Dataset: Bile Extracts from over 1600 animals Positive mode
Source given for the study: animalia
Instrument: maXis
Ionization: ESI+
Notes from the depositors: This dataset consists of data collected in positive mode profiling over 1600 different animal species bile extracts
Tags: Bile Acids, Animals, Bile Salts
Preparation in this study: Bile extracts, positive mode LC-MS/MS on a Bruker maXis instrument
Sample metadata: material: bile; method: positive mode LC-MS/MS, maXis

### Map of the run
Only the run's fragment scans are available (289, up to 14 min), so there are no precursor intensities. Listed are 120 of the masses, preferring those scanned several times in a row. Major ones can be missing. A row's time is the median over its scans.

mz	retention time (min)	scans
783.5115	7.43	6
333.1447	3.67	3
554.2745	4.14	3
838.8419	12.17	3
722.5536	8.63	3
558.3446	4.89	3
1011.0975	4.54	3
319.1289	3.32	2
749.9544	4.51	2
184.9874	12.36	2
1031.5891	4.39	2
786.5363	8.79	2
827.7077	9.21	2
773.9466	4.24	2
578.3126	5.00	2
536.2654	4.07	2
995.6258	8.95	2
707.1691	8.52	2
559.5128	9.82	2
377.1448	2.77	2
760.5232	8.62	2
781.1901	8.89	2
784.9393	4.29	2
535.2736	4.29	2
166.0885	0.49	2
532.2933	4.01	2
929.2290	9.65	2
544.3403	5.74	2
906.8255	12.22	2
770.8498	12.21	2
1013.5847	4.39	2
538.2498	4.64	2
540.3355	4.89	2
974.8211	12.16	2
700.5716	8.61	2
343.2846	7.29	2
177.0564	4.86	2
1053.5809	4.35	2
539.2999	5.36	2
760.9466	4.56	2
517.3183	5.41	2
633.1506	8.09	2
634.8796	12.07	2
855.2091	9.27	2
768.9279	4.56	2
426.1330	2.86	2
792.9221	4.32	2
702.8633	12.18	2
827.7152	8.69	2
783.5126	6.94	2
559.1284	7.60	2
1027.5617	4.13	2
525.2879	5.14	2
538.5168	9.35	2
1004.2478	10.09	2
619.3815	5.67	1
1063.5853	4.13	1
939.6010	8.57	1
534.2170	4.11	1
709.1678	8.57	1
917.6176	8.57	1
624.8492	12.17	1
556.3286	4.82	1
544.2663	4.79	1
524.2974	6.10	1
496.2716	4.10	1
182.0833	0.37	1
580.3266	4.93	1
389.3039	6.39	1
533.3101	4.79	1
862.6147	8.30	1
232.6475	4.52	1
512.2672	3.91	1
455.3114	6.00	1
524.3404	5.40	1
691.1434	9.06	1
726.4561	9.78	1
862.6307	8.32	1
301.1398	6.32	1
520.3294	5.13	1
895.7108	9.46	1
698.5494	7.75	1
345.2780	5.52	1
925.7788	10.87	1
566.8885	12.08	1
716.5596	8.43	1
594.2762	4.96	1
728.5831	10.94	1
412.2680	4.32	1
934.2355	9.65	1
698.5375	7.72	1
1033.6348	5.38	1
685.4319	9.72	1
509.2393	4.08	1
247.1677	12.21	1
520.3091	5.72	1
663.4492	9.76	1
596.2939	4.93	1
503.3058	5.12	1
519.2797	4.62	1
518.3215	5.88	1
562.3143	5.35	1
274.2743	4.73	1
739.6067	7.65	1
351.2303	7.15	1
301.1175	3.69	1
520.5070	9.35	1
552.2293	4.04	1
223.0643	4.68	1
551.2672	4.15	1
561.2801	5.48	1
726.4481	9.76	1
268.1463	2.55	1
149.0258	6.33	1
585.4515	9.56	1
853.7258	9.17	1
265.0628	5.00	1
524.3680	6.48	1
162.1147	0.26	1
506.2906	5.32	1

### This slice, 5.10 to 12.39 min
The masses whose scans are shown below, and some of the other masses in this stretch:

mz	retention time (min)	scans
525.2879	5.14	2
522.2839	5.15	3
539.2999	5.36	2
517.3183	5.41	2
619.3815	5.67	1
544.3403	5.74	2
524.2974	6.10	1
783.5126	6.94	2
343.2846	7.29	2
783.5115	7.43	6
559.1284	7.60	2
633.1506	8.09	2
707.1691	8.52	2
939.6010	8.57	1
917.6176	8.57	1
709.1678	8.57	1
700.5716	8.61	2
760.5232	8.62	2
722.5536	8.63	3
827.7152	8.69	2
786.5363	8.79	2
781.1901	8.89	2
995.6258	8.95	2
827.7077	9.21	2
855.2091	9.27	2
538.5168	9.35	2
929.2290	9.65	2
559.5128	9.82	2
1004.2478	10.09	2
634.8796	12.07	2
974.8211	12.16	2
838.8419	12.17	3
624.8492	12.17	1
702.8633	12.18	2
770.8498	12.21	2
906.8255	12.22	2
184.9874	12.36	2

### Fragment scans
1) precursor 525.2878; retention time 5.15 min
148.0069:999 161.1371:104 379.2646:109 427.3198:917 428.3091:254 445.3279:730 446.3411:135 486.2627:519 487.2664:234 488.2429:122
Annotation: Ion C26H46NaO7S+, likely [M+Na]+ of C26H46O7S; structure open. Class: Steroids and steroid derivatives. A better scan would help confirm this.
Assigned peaks: 161.1371 = C9H21S+; 427.3198 = C26H44NaO3+; 445.3279 = C26H46NaO4+

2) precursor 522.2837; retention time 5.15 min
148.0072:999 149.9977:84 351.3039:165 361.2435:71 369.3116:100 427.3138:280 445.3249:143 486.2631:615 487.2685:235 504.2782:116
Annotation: Ion C26H45NNaO6S+, likely [M+Na]+ of C26H45NO6S; structure open. Class: Steroids and steroid derivatives.
Assigned peaks: 148.0072 = C4H6NO3S+; 149.9977 = C5H5NNaOS+; 369.3116 = C24H42NaO+; 427.3138 = C26H44NaO3+; 504.2782 = C26H43NNaO5S+
Structure candidates for C26H45NO6S [M+Na]+, most likely first: Taurodeoxycholic acid, CC(CCC(=O)NCCS(=O)(=O)O)C1CCC2C3CCC4CC(O)CCC4(C)C3CC(O)C12C 0.20; Taurochenodeoxycholic acid, CC(CCC(=O)NCCS(=O)(=O)O)C1CCC2C3C(O)CC4CC(O)CCC4(C)C3CCC12C 0.07; none of these 0.73

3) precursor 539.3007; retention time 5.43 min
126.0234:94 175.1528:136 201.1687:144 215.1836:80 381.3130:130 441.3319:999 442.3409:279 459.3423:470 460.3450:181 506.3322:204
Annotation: Ion C27H48NaO7S+, likely [M+Na]+ of C27H48O7S; structure open. Class: Steroids and steroid derivatives.
Assigned peaks: 175.1528 = C10H23S+; 201.1687 = C12H25S+; 215.1836 = C13H27S+; 441.3319 = C27H46NaO3+; 459.3423 = C27H48NaO4+

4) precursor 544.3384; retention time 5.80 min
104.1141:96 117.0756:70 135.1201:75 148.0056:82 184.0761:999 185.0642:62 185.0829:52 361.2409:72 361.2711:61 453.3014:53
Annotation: Tentative composition C28H51NO7P+. Class: Glycerophospholipids.
Assigned peaks: 184.0761 = C12H10NO+; 361.2711 = C23H37O3+

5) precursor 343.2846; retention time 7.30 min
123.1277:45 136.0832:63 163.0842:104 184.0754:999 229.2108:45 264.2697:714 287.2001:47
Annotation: Ranked ion formulas (unconfirmed): C21H35N4+ 0.10. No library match.

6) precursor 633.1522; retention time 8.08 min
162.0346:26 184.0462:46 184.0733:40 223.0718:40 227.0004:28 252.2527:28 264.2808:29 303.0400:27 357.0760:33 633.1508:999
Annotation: Reads as siloxane background ion. A better scan would help confirm this.

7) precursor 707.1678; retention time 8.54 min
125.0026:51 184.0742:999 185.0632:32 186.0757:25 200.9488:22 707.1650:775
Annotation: Reads as siloxane background ion. A better scan would help confirm this.

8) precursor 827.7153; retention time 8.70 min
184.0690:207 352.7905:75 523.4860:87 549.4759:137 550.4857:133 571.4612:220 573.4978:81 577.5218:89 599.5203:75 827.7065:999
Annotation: Formula: undetermined. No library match.

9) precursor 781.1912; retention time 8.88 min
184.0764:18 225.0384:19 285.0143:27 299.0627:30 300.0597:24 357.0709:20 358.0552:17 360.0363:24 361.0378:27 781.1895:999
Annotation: Reads as siloxane background ion. A better scan would help confirm this.

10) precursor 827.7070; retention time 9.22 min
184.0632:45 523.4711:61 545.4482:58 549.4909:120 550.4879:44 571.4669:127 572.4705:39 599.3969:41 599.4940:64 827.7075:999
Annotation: Ion C51H96NaO6+, likely [M+Na]+ of C51H96O6; structure open.
Assigned peaks: 545.4482 = C33H62NaO4+; 549.4909 = C35H65O4+; 571.4669 = C35H64NaO4+; 827.7075 = C51H96NaO6+ (precursor)

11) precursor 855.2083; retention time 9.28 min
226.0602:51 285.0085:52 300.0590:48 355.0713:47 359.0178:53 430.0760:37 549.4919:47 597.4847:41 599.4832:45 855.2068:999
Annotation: Tentative composition C42H40NaO18+. A better scan would help confirm this.

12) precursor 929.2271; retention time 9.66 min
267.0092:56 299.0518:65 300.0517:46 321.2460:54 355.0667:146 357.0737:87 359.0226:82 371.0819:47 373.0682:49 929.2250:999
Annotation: Reads as siloxane background ion. A better scan would help confirm this.

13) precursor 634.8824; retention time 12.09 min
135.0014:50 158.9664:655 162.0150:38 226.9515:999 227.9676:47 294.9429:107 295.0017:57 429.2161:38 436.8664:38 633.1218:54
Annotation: Reads as inorganic or metal-containing ion.

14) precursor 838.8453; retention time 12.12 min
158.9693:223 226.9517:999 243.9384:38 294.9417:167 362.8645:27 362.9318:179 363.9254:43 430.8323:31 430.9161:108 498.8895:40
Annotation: Likely salt cluster ion: C12H8O20F6Na11+.

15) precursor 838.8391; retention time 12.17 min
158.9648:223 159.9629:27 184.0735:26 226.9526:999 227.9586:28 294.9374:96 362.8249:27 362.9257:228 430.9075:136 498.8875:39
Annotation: Reads as salt cluster ion.

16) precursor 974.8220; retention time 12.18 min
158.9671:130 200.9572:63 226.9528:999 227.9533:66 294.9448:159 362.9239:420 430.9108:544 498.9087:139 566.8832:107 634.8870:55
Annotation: Tentative composition C63H108NO6+. A better scan would help confirm this. Much of the strong signal is not assigned to this ion.

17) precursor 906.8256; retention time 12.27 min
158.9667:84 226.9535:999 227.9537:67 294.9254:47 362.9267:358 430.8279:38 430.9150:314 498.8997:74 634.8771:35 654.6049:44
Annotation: Reads as salt cluster ion.

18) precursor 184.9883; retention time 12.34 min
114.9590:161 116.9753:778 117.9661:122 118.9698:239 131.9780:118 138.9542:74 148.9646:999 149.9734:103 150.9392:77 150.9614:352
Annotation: Reads as inorganic or metal-containing ion.

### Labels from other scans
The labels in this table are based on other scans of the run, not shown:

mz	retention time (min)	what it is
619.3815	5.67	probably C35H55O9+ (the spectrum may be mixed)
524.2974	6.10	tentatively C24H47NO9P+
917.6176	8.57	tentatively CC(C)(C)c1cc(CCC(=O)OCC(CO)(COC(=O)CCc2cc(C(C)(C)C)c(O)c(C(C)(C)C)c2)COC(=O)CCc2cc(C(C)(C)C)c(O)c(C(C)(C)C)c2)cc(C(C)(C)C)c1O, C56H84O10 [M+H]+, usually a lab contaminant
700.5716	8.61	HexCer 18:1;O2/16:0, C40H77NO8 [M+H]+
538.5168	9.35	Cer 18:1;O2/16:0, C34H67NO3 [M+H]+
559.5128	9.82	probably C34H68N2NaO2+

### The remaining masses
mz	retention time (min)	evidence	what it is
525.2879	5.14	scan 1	probably C26H46O7S [M+Na]+
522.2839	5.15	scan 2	probably C26H45NO6S [M+Na]+
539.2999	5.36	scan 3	probably C27H48O7S [M+Na]+
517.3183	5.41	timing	probably [M+H]+ of the molecule that gives 539.2999 (C27H48O7S)
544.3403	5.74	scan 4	tentatively C28H51NO7P+
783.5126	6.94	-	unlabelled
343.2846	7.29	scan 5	unlabelled
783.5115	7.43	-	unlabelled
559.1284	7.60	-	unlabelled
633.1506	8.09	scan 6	probably a siloxane background ion
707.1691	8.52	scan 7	probably a siloxane background ion
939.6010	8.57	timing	probably [M+Na]+ of the molecule that gives 917.6176 (C56H84O10), usually a lab contaminant
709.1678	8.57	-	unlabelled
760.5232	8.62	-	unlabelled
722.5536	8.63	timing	probably [M+Na]+ of the molecule that gives 700.5716 (HexCer 18:1;O2/16:0)
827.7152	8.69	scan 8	unlabelled
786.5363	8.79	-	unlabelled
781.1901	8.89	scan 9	probably a siloxane background ion
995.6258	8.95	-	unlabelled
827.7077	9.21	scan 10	probably C51H96O6 [M+Na]+
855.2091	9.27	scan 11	tentatively C42H40NaO18+
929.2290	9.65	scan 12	probably a siloxane background ion
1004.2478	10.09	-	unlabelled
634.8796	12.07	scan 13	probably an inorganic or metal-containing ion
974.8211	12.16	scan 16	tentatively C63H108NO6+ (the spectrum may be mixed)
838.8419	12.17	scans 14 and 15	probably a salt cluster ion
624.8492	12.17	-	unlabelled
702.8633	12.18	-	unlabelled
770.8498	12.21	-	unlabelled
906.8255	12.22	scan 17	probably a salt cluster ion
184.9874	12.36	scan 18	probably an inorganic or metal-containing ion

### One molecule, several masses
- At 5.36 min, 2 masses probably come from one molecule, C27H48O7S: 539.2999 [M+Na]+ and 517.3183 [M+H]+.
- At 8.57 min, 2 masses probably come from one molecule, tentatively CC(C)(C)c1cc(CCC(=O)OCC(CO)(COC(=O)CCc2cc(C(C)(C)C)c(O)c(C(C)(C)C)c2)COC(=O)CCc2cc(C(C)(C)C)c(O)c(C(C)(C)C)c2)cc(C(C)(C)C)c1O (C56H84O10), usually a lab contaminant: 917.6176 [M+H]+ and 939.6010 [M+Na]+.
- At 8.61 min, 2 masses probably come from one molecule, HexCer 18:1;O2/16:0 (C40H77NO8): 700.5716 [M+H]+ and 722.5536 [M+Na]+.